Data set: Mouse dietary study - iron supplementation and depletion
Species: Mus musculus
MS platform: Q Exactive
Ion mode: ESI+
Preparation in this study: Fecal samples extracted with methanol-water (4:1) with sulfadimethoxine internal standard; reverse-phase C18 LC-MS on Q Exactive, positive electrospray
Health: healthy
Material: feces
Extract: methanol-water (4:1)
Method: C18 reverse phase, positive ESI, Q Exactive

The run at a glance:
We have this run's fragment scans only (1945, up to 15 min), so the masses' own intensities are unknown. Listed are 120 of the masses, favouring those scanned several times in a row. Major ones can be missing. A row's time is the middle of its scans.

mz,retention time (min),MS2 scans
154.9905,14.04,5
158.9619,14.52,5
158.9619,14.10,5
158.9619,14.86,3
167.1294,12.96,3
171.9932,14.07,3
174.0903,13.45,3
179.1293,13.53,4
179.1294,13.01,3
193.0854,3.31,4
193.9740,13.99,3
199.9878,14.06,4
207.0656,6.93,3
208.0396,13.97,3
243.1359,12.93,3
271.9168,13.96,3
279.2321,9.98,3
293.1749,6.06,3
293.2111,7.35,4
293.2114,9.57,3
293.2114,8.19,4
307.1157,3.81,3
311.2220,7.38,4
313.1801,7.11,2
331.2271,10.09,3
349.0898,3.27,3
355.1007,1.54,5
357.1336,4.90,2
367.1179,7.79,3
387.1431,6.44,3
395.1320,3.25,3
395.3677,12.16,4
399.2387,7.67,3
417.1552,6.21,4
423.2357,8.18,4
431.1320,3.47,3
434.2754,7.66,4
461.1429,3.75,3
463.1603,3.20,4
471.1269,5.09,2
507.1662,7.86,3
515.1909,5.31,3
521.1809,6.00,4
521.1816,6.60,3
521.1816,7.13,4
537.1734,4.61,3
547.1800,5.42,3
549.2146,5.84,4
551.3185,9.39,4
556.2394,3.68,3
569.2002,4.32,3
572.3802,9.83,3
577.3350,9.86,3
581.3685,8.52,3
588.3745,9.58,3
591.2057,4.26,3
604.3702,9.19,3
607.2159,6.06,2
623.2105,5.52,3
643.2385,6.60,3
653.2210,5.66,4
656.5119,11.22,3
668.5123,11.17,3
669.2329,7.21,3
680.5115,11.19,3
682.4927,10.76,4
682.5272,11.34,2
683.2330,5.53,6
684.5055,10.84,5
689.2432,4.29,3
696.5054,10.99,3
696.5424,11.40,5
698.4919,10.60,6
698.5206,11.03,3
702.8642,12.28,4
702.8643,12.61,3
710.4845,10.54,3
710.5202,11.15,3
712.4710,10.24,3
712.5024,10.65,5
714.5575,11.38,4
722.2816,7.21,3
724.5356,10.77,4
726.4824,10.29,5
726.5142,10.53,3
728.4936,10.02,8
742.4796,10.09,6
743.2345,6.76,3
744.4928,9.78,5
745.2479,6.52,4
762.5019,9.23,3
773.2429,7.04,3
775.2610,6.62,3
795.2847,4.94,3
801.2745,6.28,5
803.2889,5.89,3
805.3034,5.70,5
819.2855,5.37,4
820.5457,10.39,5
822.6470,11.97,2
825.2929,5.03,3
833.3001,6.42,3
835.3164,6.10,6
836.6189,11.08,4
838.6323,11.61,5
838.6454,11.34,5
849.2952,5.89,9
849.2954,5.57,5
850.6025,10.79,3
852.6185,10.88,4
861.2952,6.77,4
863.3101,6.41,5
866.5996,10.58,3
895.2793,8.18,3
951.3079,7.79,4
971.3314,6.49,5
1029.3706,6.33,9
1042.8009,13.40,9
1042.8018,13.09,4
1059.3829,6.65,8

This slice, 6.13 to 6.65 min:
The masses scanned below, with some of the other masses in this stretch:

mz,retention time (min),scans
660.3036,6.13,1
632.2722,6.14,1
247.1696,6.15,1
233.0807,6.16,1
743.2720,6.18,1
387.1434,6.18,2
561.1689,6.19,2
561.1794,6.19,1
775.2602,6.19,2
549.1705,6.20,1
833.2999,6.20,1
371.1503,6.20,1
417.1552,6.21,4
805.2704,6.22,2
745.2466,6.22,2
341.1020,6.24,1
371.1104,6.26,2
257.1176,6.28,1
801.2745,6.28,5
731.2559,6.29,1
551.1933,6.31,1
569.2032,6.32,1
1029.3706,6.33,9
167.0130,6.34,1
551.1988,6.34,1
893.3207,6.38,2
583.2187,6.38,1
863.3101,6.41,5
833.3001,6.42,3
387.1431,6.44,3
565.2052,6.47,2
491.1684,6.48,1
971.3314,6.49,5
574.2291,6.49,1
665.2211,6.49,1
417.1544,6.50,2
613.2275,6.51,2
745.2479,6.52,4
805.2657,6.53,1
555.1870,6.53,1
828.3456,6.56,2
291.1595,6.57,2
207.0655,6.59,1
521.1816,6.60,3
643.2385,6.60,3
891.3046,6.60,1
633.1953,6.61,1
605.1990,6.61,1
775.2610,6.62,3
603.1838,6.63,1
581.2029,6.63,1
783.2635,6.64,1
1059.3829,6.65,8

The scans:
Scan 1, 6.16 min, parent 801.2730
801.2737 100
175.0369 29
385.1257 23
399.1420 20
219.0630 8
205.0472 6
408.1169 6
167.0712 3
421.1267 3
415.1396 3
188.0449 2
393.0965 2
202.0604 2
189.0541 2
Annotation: [M+Na]+ of C41H46O15; best candidate, uncertain: COc1cc(C(O)C(CO)Oc2ccc(C(O)C(CO)Oc3c(OC)cc(C4Oc5c(OC)cc(C=CC=O)cc5C4CO)cc3OC)cc2OC)ccc1O.
Candidates for C41H46O15 [M+Na]+, with the chance of each:
- COc1cc(C(O)C(CO)Oc2ccc(C(O)C(CO)Oc3c(OC)cc(C4Oc5c(OC)cc(C=CC=O)cc5C4CO)cc3OC)cc2OC)ccc1O: 63%
- not listed: 37%
Peak assignments:
- 801.2737: precursor
- 421.1267: C22H22NaO7+
- 415.1396: C22H23O8+
- 408.1169: C30H16O2+•
- 399.1420: C20H24NaO7+
- 393.0965: C20H18NaO7+
- 219.0630: C10H12NaO4+
- 205.0472: C9H10NaO4+
- 175.0369: C8H8NaO3+
- 167.0712: C9H11O3+

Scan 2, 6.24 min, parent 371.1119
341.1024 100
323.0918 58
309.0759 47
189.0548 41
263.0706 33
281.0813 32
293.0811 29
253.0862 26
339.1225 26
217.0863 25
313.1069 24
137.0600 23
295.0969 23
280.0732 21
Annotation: Ion formula probably C20H19O7+.
Peak assignments:
- 341.1024: C19H17O6+ (CH2O lost)
- 323.0918: C19H15O5+ (CH4O2 lost)
- 309.0759: C18H13O5+ (C2H6O2 lost)
- 295.0969: C18H15O4+ (C2H4O3 lost)
- 293.0811: C18H13O4+ (C2H6O3 lost)
- 281.0813: C17H13O4+ (C3H6O3 lost)
- 280.0732: C17H12O4+•
- 263.0706: C17H11O3+
- 253.0862: C16H13O3+
- 217.0863: C13H13O3+
- 189.0548: C11H9O3+
- 137.0600: C8H9O2+

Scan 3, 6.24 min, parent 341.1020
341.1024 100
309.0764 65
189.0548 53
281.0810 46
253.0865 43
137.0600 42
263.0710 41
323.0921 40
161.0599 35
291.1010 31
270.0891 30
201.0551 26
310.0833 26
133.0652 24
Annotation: Composition C19H17O6+; not identified further.
Peak assignments:
- 341.1024: precursor
- 323.0921: C19H15O5+ (H2O lost)
- 309.0764: C18H13O5+ (CH4O lost)
- 281.0810: C17H13O4+ (C2H4O2 lost)
- 270.0891: C16H14O4+•
- 263.0710: C17H11O3+ (C2H6O3 lost)
- 253.0865: C16H13O3+ (C3H4O3 lost)
- 201.0551: C12H9O3+
- 189.0548: C11H9O3+
- 161.0599: C10H9O2+
- 137.0600: C8H9O2+
- 133.0652: C9H9O+

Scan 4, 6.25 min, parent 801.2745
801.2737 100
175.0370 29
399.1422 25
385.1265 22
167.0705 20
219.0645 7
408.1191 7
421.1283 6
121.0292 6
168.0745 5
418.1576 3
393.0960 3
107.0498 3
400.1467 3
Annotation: [M+Na]+ of C41H46O15; best candidate, uncertain: COc1cc(C(O)C(CO)Oc2ccc(C(O)C(CO)Oc3c(OC)cc(C4Oc5c(OC)cc(C=CC=O)cc5C4CO)cc3OC)cc2OC)ccc1O.
Candidates for C41H46O15 [M+Na]+, with the chance of each:
- COc1cc(C(O)C(CO)Oc2ccc(C(O)C(CO)Oc3c(OC)cc(C4Oc5c(OC)cc(C=CC=O)cc5C4CO)cc3OC)cc2OC)ccc1O: 62%
- not listed: 38%
Peak assignments:
- 801.2737: precursor
- 418.1576: C29H22O3+•
- 408.1191: C21H21NaO7+•
- 399.1422: C20H24NaO7+
- 393.0960: C20H18NaO7+
- 385.1265: C19H22NaO7+
- 175.0370: C8H8NaO3+
- 167.0705: C9H11O3+
- 121.0292: C7H5O2+
- 107.0498: C7H7O+

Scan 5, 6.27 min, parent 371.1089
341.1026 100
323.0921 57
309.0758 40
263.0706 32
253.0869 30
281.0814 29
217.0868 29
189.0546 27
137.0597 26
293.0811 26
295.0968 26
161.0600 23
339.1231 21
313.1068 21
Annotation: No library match. No confident formula.

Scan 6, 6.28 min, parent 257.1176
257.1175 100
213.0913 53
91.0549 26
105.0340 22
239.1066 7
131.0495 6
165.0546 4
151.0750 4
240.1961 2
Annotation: Composition C16H17O3+; not identified further.
Peak assignments:
- 257.1175: precursor
- 239.1066: C16H15O2+ (H2O lost)
- 213.0913: C14H13O2+ (C2H4O lost)
- 165.0546: C9H9O3+ (C7H8 lost)
- 151.0750: C9H11O2+
- 131.0495: C9H7O+
- 105.0340: C7H5O+
- 91.0549: C7H7+

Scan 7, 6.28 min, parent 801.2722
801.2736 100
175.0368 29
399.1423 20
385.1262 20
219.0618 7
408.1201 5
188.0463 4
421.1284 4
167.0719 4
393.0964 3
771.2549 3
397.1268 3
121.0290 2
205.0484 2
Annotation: [M+Na]+ of C41H46O15; best candidate, uncertain: COc1cc(C(O)C(CO)Oc2ccc(C(O)C(CO)Oc3c(OC)cc(C4Oc5c(OC)cc(C=CC=O)cc5C4CO)cc3OC)cc2OC)ccc1O.
Candidates for C41H46O15 [M+Na]+, with the chance of each:
- COc1cc(C(O)C(CO)Oc2ccc(C(O)C(CO)Oc3c(OC)cc(C4Oc5c(OC)cc(C=CC=O)cc5C4CO)cc3OC)cc2OC)ccc1O: 63%
- not listed: 37%
Peak assignments:
- 801.2736: precursor
- 408.1201: C21H21NaO7+•
- 399.1423: C20H24NaO7+
- 397.1268: C20H22NaO7+
- 393.0964: C20H18NaO7+
- 385.1262: C19H22NaO7+
- 205.0484: C9H10NaO4+
- 175.0368: C8H8NaO3+
- 121.0290: C7H5O2+

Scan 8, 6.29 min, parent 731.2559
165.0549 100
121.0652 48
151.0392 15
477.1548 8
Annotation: Ion formula probably C36H43O16+.
Peak assignments:
- 477.1548: C27H25O8+
- 165.0549: C9H9O3+
- 151.0392: C8H7O3+
- 121.0652: C8H9O+

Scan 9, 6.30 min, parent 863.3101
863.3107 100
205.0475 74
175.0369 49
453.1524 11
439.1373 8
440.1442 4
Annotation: Ion formula probably C43H52NaO17+.
Peak assignments:
- 863.3107: precursor
- 453.1524: C23H26NaO8+
- 439.1373: C22H24NaO8+
- 205.0475: C9H10NaO4+
- 175.0369: C8H8NaO3+

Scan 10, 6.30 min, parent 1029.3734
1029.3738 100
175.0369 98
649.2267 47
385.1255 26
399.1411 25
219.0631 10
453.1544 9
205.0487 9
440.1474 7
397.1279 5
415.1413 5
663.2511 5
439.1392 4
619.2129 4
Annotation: [M+Na]+ of C52H62O20, probably COc1cc(C(O)C(CO)Oc2ccc(C(O)C(CO)Oc3c(OC)cc(C4OCC5C(c6cc(OC)c(OC(CO)C(O)c7ccc(O)c(OC)c7)c(OC)c6)OCC45)cc3OC)cc2OC)ccc1O.
Candidates for C52H62O20 [M+Na]+, with the chance of each:
- COc1cc(C(O)C(CO)Oc2ccc(C(O)C(CO)Oc3c(OC)cc(C4OCC5C(c6cc(OC)c(OC(CO)C(O)c7ccc(O)c(OC)c7)c(OC)c6)OCC45)cc3OC)cc2OC)ccc1O: 73%
- not listed: 27%
Peak assignments:
- 1029.3738: precursor
- 649.2267: C33H38NaO12+
- 453.1544: C23H26NaO8+
- 415.1413: C22H23O8+
- 397.1279: C20H22NaO7+
- 219.0631: C10H12NaO4+
- 205.0487: C9H10NaO4+
- 175.0369: C8H8NaO3+

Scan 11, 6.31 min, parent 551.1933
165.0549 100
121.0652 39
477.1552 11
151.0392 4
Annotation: Ion formula probably C30H31O10+.
Peak assignments:
- 477.1552: C27H25O8+ (C3H6O2 lost)
- 165.0549: C9H9O3+
- 151.0392: C8H7O3+
- 121.0652: C8H9O+

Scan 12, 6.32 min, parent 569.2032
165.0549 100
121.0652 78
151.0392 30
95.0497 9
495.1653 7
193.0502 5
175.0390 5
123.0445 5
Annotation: Ion formula probably C30H33O11+.
Peak assignments:
- 495.1653: C27H27O9+ (C3H6O2 lost)
- 193.0502: C10H9O4+
- 175.0390: C10H7O3+
- 165.0549: C9H9O3+
- 151.0392: C8H7O3+
- 123.0445: C7H7O2+
- 121.0652: C8H9O+
- 95.0497: C6H7O+

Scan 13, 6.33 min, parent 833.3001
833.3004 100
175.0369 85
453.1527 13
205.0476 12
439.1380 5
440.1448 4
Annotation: Likely formula C42H50O16 ([M+Na]+, ion C42H50NaO16+).
Candidates for C42H50O16 [M+Na]+, with the chance of each:
- COc1cc(C(O)C(CO)Oc2c(OC)cc(C3OCC4C(c5cc(OC)c(OC(CO)C(O)c6ccc(O)c(OC)c6)c(OC)c5)OCC34)cc2OC)ccc1O: 22%
- COc1cc(C(O)C(CO)Oc2ccc(C(O)C(CO)Oc3c(OC)cc(C4OCC5C(c6cc(OC)c(O)c(OC)c6)OCC45)cc3OC)cc2OC)ccc1O: 6%
- COc1cc(C(O)C(CO)Oc2c(OC)cc(C(O)C(CO)Oc3c(OC)cc(C4Oc5c(OC)cc(C=CCO)cc5C4CO)cc3OC)cc2OC)ccc1O: 5%
- COc1cc(C(O)C(CO)Oc2c(OC)cc(C3OCC4C(c5cc(OC)c(OC(CO)C(O)c6cccc(O)c6OC)c(OC)c5)OCC34)cc2OC)ccc1O: 4%
- not listed: 63%
Peak assignments:
- 833.3004: precursor
- 453.1527: C23H26NaO8+
- 439.1380: C22H24NaO8+
- 205.0476: C9H10NaO4+
- 175.0369: C8H8NaO3+

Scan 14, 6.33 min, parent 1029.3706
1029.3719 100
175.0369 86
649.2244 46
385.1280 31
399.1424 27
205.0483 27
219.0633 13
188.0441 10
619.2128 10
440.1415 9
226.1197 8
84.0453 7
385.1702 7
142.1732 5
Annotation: [M+Na]+ of C52H62O20, probably COc1cc(C(O)C(CO)Oc2ccc(C(O)C(CO)Oc3c(OC)cc(C4OCC5C(c6cc(OC)c(OC(CO)C(O)c7ccc(O)c(OC)c7)c(OC)c6)OCC45)cc3OC)cc2OC)ccc1O.
Candidates for C52H62O20 [M+Na]+, with the chance of each:
- COc1cc(C(O)C(CO)Oc2ccc(C(O)C(CO)Oc3c(OC)cc(C4OCC5C(c6cc(OC)c(OC(CO)C(O)c7ccc(O)c(OC)c7)c(OC)c6)OCC45)cc3OC)cc2OC)ccc1O: 74%
- not listed: 26%
Peak assignments:
- 1029.3719: precursor
- 440.1415: C31H20O3+•
- 399.1424: C20H24NaO7+
- 385.1280: C19H22NaO7+
- 219.0633: C10H12NaO4+
- 205.0483: C9H10NaO4+
- 188.0441: C9H9NaO3+•
- 175.0369: C8H8NaO3+

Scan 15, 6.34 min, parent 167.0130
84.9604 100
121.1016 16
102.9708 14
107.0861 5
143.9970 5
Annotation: Likely calcium adduct ion: CaC5H7N2O2+.

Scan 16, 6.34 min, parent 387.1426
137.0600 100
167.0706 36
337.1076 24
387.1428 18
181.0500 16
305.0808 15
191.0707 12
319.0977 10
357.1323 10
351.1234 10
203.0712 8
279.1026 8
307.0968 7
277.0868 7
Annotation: Composition C21H23O7+; not identified further.
Peak assignments:
- 387.1428: precursor
- 351.1234: C21H19O5+ (2 H2O lost)
- 337.1076: C20H17O5+
- 319.0977: C20H15O4+
- 307.0968: C19H15O4+
- 279.1026: C18H15O3+
- 277.0868: C18H13O3+
- 203.0712: C12H11O3+
- 191.0707: C11H11O3+
- 181.0500: C9H9O4+
- 167.0706: C9H11O3+
- 137.0600: C8H9O2+

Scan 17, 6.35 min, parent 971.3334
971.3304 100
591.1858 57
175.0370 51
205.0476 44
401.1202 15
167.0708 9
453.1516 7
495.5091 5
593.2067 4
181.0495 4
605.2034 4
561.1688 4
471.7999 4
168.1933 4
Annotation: Likely formula C49H56O19 ([M+Na]+, ion C49H56NaO19+). Likely class: Furanoid lignans.
Candidates for C49H56O19 [M+Na]+, with the chance of each:
- COc1cc(C(O)C(CO)Oc2ccc(C(O)C(CO)Oc3c(OC)cc(C4OCC(C(O)c5cc(OC)c(O)c(OC)c5)C4COC(=O)c4ccc(O)cc4)cc3OC)cc2OC)ccc1O (in silico): 17%
- not listed: 83%
Peak assignments:
- 971.3304: precursor
- 593.2067: C23H38NaO16+
- 591.1858: C30H32NaO11+
- 561.1688: C20H33O18+
- 453.1516: C32H21O3+
- 205.0476: C9H10NaO4+
- 181.0495: C9H9O4+
- 175.0370: C8H8NaO3+
- 167.0708: C9H11O3+

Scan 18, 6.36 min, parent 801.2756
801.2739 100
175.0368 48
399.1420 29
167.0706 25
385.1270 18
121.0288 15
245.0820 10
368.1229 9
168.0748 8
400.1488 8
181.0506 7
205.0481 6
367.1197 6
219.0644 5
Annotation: Likely formula C41H46O15 ([M+Na]+, ion C41H46NaO15+). This scan alone may not settle the call.
Candidates for C41H46O15 [M+Na]+, with the chance of each:
- COc1cc(C(O)C(CO)Oc2ccc(C(O)C(CO)Oc3c(OC)cc(C4Oc5c(OC)cc(C=CC=O)cc5C4CO)cc3OC)cc2OC)ccc1O: 45%
- not listed: 55%
Peak assignments:
- 801.2739: precursor
- 399.1420: C20H24NaO7+
- 385.1270: C19H22NaO7+
- 367.1197: C21H19O6+
- 245.0820: C14H13O4+
- 219.0644: C10H12NaO4+
- 205.0481: C9H10NaO4+
- 181.0506: C9H9O4+
- 175.0368: C8H8NaO3+
- 167.0706: C9H11O3+
- 121.0288: C7H5O2+

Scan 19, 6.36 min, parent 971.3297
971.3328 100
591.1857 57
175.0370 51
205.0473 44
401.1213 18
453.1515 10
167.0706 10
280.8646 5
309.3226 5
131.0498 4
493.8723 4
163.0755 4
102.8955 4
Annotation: Likely formula C49H56O19 ([M+Na]+, ion C49H56NaO19+).
Candidates for C49H56O19 [M+Na]+, with the chance of each:
- COc1cc(C(O)C(CO)Oc2ccc(C(O)C(CO)Oc3c(OC)cc(C4OCC(C(O)c5cc(OC)c(O)c(OC)c5)C4COC(=O)c4ccc(O)cc4)cc3OC)cc2OC)ccc1O (in silico): 17%
- not listed: 83%
Peak assignments:
- 971.3328: precursor
- 591.1857: C30H32NaO11+
- 453.1515: C32H21O3+
- 401.1213: C19H22NaO8+
- 205.0473: C9H10NaO4+
- 175.0370: C8H8NaO3+
- 167.0706: C9H11O3+
- 163.0755: C10H11O2+
- 131.0498: C9H7O+

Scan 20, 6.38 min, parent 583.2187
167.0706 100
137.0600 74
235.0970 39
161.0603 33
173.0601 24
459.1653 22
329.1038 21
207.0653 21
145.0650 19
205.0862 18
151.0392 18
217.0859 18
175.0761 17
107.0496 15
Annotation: Likely formula C31H34O11 ([M+H]+, ion C31H35O11+).
Peak assignments:
- 459.1653: C24H27O9+
- 329.1038: C18H17O6+
- 235.0970: C13H15O4+
- 217.0859: C13H13O3+
- 207.0653: C11H11O4+
- 205.0862: C12H13O3+
- 175.0761: C11H11O2+
- 173.0601: C11H9O2+
- 167.0706: C9H11O3+
- 161.0603: C10H9O2+
- 151.0392: C8H7O3+
- 145.0650: C10H9O+
- 137.0600: C8H9O2+
- 107.0496: C7H7O+

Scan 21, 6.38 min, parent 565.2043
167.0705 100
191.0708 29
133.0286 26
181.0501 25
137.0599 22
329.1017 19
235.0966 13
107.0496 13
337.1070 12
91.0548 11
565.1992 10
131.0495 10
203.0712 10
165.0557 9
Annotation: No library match. Ranked ion formulas (unconfirmed): C24H38O13P+, score 0.29. By mass alone: 107.0496 C7H7O+, 91.0548 C7H7+.

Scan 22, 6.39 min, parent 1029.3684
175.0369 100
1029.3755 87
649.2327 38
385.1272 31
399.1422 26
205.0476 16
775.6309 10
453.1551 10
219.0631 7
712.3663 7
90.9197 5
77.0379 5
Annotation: [M+Na]+ of C52H62O20, probably COc1cc(C(O)C(CO)Oc2ccc(C(O)C(CO)Oc3c(OC)cc(C4OCC5C(c6cc(OC)c(OC(CO)C(O)c7ccc(O)c(OC)c7)c(OC)c6)OCC45)cc3OC)cc2OC)ccc1O.
Candidates for C52H62O20 [M+Na]+, with the chance of each:
- COc1cc(C(O)C(CO)Oc2ccc(C(O)C(CO)Oc3c(OC)cc(C4OCC5C(c6cc(OC)c(OC(CO)C(O)c7ccc(O)c(OC)c7)c(OC)c6)OCC45)cc3OC)cc2OC)ccc1O: 74%
- not listed: 26%
Peak assignments:
- 1029.3755: precursor
- 649.2327: C26H42NaO17+
- 399.1422: C20H24NaO7+
- 385.1272: C19H22NaO7+
- 219.0631: C10H12NaO4+
- 205.0476: C9H10NaO4+
- 175.0369: C8H8NaO3+
- 77.0379: C6H5+ phenyl

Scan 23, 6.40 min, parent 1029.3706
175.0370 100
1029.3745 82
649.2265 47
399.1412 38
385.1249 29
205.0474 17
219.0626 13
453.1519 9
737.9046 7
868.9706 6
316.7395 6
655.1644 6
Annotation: [M+Na]+ of C52H62O20, probably COc1cc(C(O)C(CO)Oc2ccc(C(O)C(CO)Oc3c(OC)cc(C4OCC5C(c6cc(OC)c(OC(CO)C(O)c7ccc(O)c(OC)c7)c(OC)c6)OCC45)cc3OC)cc2OC)ccc1O.
Candidates for C52H62O20 [M+Na]+, with the chance of each:
- COc1cc(C(O)C(CO)Oc2ccc(C(O)C(CO)Oc3c(OC)cc(C4OCC5C(c6cc(OC)c(OC(CO)C(O)c7ccc(O)c(OC)c7)c(OC)c6)OCC45)cc3OC)cc2OC)ccc1O: 74%
- not listed: 26%
Peak assignments:
- 1029.3745: precursor
- 655.1644: C30H32NaO15+
- 649.2265: C33H38NaO12+
- 385.1249: C28H17O2+
- 219.0626: C10H12NaO4+
- 205.0474: C9H10NaO4+
- 175.0370: C8H8NaO3+

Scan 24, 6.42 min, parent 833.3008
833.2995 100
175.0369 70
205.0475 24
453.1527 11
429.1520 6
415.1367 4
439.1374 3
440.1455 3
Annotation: Likely formula C42H50O16 ([M+Na]+, ion C42H50NaO16+).
Candidates for C42H50O16 [M+Na]+, with the chance of each:
- COc1cc(C(O)C(CO)Oc2c(OC)cc(C3OCC4C(c5cc(OC)c(OC(CO)C(O)c6ccc(O)c(OC)c6)c(OC)c5)OCC34)cc2OC)ccc1O: 22%
- COc1cc(C(O)C(CO)Oc2ccc(C(O)C(CO)Oc3c(OC)cc(C4OCC5C(c6cc(OC)c(O)c(OC)c6)OCC45)cc3OC)cc2OC)ccc1O: 6%
- COc1cc(C(O)C(CO)Oc2c(OC)cc(C(O)C(CO)Oc3c(OC)cc(C4Oc5c(OC)cc(C=CCO)cc5C4CO)cc3OC)cc2OC)ccc1O: 5%
- COc1cc(C(O)C(CO)Oc2c(OC)cc(C3OCC4C(c5cc(OC)c(OC(CO)C(O)c6cccc(O)c6OC)c(OC)c5)OCC34)cc2OC)ccc1O: 4%
- not listed: 63%
Peak assignments:
- 833.2995: precursor
- 453.1527: C23H26NaO8+
- 439.1374: C22H24NaO8+
- 429.1520: C21H26NaO8+
- 415.1367: C20H24NaO8+
- 205.0475: C9H10NaO4+
- 175.0369: C8H8NaO3+

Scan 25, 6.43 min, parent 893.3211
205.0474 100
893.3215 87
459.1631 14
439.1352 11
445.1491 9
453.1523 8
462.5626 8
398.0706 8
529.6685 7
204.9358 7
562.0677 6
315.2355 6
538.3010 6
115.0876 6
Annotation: Ion formula probably C44H54NaO18+.
Candidates for C44H54O18 [M+Na]+, with the chance of each:
- COc1cc(C(O)C(CO)Oc2c(OC)cc(C3OCC4C(c5cc(OC)c(OC(CO)C(O)c6cc(OC)c(O)c(OC)c6)c(OC)c5)OCC34)cc2OC)cc(OC)c1O (in silico): 14%
- not listed: 86%
Peak assignments:
- 893.3215: precursor
- 459.1631: C22H28NaO9+
- 453.1523: C23H26NaO8+
- 445.1491: C21H26NaO9+
- 439.1352: C31H19O3+
- 205.0474: C9H10NaO4+

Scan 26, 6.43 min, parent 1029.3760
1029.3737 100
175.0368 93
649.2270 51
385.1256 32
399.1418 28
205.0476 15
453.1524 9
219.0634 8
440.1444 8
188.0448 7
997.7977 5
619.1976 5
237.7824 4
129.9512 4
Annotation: [M+Na]+ of C52H62O20, probably COc1cc(C(O)C(CO)Oc2ccc(C(O)C(CO)Oc3c(OC)cc(C4OCC5C(c6cc(OC)c(OC(CO)C(O)c7ccc(O)c(OC)c7)c(OC)c6)OCC45)cc3OC)cc2OC)ccc1O.
Candidates for C52H62O20 [M+Na]+, with the chance of each:
- COc1cc(C(O)C(CO)Oc2ccc(C(O)C(CO)Oc3c(OC)cc(C4OCC5C(c6cc(OC)c(OC(CO)C(O)c7ccc(O)c(OC)c7)c(OC)c6)OCC45)cc3OC)cc2OC)ccc1O: 74%
- not listed: 26%
Peak assignments:
- 1029.3737: precursor
- 649.2270: C33H38NaO12+
- 453.1524: C23H26NaO8+
- 399.1418: C20H24NaO7+
- 219.0634: C10H12NaO4+
- 205.0476: C9H10NaO4+
- 175.0368: C8H8NaO3+

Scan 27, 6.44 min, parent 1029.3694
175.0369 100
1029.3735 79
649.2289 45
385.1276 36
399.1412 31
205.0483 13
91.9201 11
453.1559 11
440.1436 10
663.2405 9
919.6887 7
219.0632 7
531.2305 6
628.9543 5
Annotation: [M+Na]+ of C52H62O20, probably COc1cc(C(O)C(CO)Oc2ccc(C(O)C(CO)Oc3c(OC)cc(C4OCC5C(c6cc(OC)c(OC(CO)C(O)c7ccc(O)c(OC)c7)c(OC)c6)OCC45)cc3OC)cc2OC)ccc1O.
Candidates for C52H62O20 [M+Na]+, with the chance of each:
- COc1cc(C(O)C(CO)Oc2ccc(C(O)C(CO)Oc3c(OC)cc(C4OCC5C(c6cc(OC)c(OC(CO)C(O)c7ccc(O)c(OC)c7)c(OC)c6)OCC45)cc3OC)cc2OC)ccc1O: 74%
- not listed: 26%
Peak assignments:
- 1029.3735: precursor
- 453.1559: C25H25O8+
- 440.1436: C31H20O3+•
- 385.1276: C19H22NaO7+
- 219.0632: C10H12NaO4+
- 205.0483: C9H10NaO4+
- 175.0369: C8H8NaO3+

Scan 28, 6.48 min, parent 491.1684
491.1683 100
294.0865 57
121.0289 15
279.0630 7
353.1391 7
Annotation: Likely formula C26H28O8 ([M+Na]+, ion C26H28NaO8+).
Candidates for C26H28O8 [M+Na]+, with the chance of each:
- COc1cc(C(O)C(CO)Oc2c(OC)cc3c(c2OC)-c2ccc(O)cc2CC3)ccc1O (in silico): 12%
- not listed: 88%
Peak assignments:
- 491.1683: precursor
- 353.1391: C21H21O5+
- 294.0865: C16H15NaO4+•
- 279.0630: C15H12NaO4+
- 121.0289: C7H5O2+

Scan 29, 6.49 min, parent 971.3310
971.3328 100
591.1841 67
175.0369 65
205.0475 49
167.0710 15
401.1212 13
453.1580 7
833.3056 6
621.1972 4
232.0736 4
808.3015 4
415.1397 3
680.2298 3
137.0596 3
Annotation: Likely formula C49H56O19 ([M+Na]+, ion C49H56NaO19+).
Candidates for C49H56O19 [M+Na]+, with the chance of each:
- COc1cc(C(O)C(CO)Oc2ccc(C(O)C(CO)Oc3c(OC)cc(C4OCC(C(O)c5cc(OC)c(O)c(OC)c5)C4COC(=O)c4ccc(O)cc4)cc3OC)cc2OC)ccc1O (in silico): 17%
- not listed: 83%
Peak assignments:
- 971.3328: precursor
- 833.3056: C44H49O16+
- 591.1841: C30H32NaO11+
- 453.1580: C16H30NaO13+
- 415.1397: C22H23O8+
- 401.1212: C19H22NaO8+
- 205.0475: C9H10NaO4+
- 175.0369: C8H8NaO3+
- 167.0710: C9H11O3+
- 137.0596: C8H9O2+

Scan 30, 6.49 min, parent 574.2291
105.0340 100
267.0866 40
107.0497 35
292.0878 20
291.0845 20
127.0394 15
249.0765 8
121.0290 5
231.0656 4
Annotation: Composition C29H36NO11+; not identified further.
Peak assignments:
- 292.0878: C7H18NO11+
- 267.0866: C13H15O6+
- 249.0765: C13H13O5+
- 231.0656: C13H11O4+
- 127.0394: C6H7O3+
- 121.0290: C7H5O2+
- 107.0497: C7H7O+
- 105.0340: C7H5O+

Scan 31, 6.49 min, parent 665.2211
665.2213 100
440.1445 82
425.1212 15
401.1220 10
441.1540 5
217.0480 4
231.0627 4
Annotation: Likely formula C33H38O13 ([M+Na]+, ion C33H38NaO13+).
Candidates for C33H38O13 [M+Na]+, with the chance of each:
- HDPP-syringaresinol, COc1cc(C(=O)C(CO)Oc2c(OC)cc(C3OCC4C(c5cc(OC)c(O)c(OC)c5)OCC34)cc2OC)cc(OC)c1O (in silico): 23%
- not listed: 77%
Peak assignments:
- 665.2213: precursor
- 441.1540: C22H26NaO8+
- 440.1445: C22H25NaO8+•
- 425.1212: C21H22NaO8+
- 401.1220: C19H22NaO8+
- 231.0627: C11H12NaO4+
- 217.0480: C10H10NaO4+

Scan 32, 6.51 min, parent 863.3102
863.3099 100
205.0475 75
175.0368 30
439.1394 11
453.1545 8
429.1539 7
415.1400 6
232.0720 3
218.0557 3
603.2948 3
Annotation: Ion formula probably C43H52NaO17+.
Peak assignments:
- 863.3099: precursor
- 603.2948: C34H44NaO8+
- 429.1539: C21H26NaO8+
- 415.1400: C22H23O8+
- 205.0475: C9H10NaO4+
- 175.0368: C8H8NaO3+

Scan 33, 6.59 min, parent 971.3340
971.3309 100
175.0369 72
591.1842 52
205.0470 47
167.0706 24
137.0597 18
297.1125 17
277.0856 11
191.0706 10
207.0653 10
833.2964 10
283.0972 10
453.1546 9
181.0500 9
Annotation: Likely formula C49H56O19 ([M+Na]+, ion C49H56NaO19+). Likely class: Furanoid lignans.
Candidates for C49H56O19 [M+Na]+, with the chance of each:
- COc1cc(C(O)C(CO)Oc2ccc(C(O)C(CO)Oc3c(OC)cc(C4OCC(C(O)c5cc(OC)c(O)c(OC)c5)C4COC(=O)c4ccc(O)cc4)cc3OC)cc2OC)ccc1O (in silico): 17%
- not listed: 83%
Peak assignments:
- 971.3309: precursor
- 591.1842: C30H32NaO11+
- 297.1125: C18H17O4+
- 283.0972: C17H15O4+
- 207.0653: C11H11O4+
- 205.0470: C9H10NaO4+
- 191.0706: C11H11O3+
- 181.0500: C9H9O4+
- 175.0369: C8H8NaO3+
- 167.0706: C9H11O3+
- 137.0597: C8H9O2+

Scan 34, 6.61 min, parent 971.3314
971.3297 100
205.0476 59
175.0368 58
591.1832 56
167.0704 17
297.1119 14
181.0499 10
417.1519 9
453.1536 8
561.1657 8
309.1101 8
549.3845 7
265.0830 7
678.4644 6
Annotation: Likely formula C49H56O19 ([M+Na]+, ion C49H56NaO19+). Likely class: Furanoid lignans.
Candidates for C49H56O19 [M+Na]+, with the chance of each:
- COc1cc(C(O)C(CO)Oc2ccc(C(O)C(CO)Oc3c(OC)cc(C4OCC(C(O)c5cc(OC)c(O)c(OC)c5)C4COC(=O)c4ccc(O)cc4)cc3OC)cc2OC)ccc1O (in silico): 17%
- not listed: 83%
Peak assignments:
- 971.3297: precursor
- 561.1657: C18H34NaO18+
- 453.1536: C23H26NaO8+
- 309.1101: C17H18NaO4+
- 205.0476: C9H10NaO4+
- 181.0499: C9H9O4+
- 175.0368: C8H8NaO3+
- 167.0704: C9H11O3+

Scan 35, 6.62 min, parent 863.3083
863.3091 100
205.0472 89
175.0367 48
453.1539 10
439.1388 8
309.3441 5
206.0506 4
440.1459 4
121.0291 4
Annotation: Ion formula probably C43H52NaO17+.
Peak assignments:
- 863.3091: precursor
- 453.1539: C23H26NaO8+
- 205.0472: C9H10NaO4+
- 175.0367: C8H8NaO3+
- 121.0291: C7H5O2+

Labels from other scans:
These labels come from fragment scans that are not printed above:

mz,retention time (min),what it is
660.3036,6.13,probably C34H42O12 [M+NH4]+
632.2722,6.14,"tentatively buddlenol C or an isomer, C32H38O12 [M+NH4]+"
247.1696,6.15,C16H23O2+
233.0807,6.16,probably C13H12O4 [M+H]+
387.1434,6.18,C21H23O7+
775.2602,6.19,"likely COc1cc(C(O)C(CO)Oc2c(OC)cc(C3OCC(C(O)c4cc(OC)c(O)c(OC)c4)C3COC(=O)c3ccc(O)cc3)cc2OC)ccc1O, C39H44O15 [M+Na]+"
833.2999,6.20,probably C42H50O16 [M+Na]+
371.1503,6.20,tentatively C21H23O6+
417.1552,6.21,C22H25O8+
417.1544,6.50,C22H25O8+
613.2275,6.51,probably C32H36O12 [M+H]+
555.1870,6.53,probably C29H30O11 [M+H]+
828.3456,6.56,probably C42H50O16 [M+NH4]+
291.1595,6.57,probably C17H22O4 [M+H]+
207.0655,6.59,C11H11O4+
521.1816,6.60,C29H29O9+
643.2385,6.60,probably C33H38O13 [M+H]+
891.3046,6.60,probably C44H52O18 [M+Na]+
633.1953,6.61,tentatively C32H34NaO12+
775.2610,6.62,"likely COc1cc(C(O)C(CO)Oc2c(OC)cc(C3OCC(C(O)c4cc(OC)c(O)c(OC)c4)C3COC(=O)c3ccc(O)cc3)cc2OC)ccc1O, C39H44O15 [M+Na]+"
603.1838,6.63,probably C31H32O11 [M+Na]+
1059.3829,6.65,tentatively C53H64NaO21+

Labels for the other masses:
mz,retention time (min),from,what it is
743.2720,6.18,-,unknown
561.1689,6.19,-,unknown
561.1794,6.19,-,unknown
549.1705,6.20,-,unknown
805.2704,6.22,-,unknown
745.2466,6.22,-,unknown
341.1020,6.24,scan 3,C19H17O6+
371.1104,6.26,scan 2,tentatively C20H19O7+
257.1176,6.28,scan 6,C16H17O3+
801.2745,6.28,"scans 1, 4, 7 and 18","tentatively COc1cc(C(O)C(CO)Oc2ccc(C(O)C(CO)Oc3c(OC)cc(C4Oc5c(OC)cc(C=CC=O)cc5C4CO)cc3OC)cc2OC)ccc1O, C41H46O15 [M+Na]+"
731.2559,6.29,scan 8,tentatively C36H43O16+
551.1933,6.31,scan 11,tentatively C30H31O10+
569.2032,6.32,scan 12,tentatively C30H33O11+
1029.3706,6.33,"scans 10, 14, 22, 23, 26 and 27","likely COc1cc(C(O)C(CO)Oc2ccc(C(O)C(CO)Oc3c(OC)cc(C4OCC5C(c6cc(OC)c(OC(CO)C(O)c7ccc(O)c(OC)c7)c(OC)c6)OCC45)cc3OC)cc2OC)ccc1O, C52H62O20 [M+Na]+"
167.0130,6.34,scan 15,probably a calcium adduct ion
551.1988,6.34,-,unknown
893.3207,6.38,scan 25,tentatively C44H54NaO18+
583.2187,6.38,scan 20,probably C31H34O11 [M+H]+
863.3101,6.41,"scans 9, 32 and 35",tentatively C43H52NaO17+
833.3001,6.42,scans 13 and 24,probably C42H50O16 [M+Na]+
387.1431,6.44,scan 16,C21H23O7+
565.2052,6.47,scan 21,unknown
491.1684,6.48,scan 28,probably C26H28O8 [M+Na]+
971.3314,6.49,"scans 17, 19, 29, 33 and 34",probably C49H56O19 [M+Na]+
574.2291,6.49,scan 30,C29H36NO11+
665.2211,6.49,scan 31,probably C33H38O13 [M+Na]+
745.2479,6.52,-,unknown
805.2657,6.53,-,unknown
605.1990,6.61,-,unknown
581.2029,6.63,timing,probably [M+H]+ of the molecule that gives 603.1838 (C31H32O11)
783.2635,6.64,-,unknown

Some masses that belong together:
- At 6.63 min, 2 masses probably come from one molecule, C31H32O11: 603.1838 [M+Na]+ and 581.2029 [M+H]+.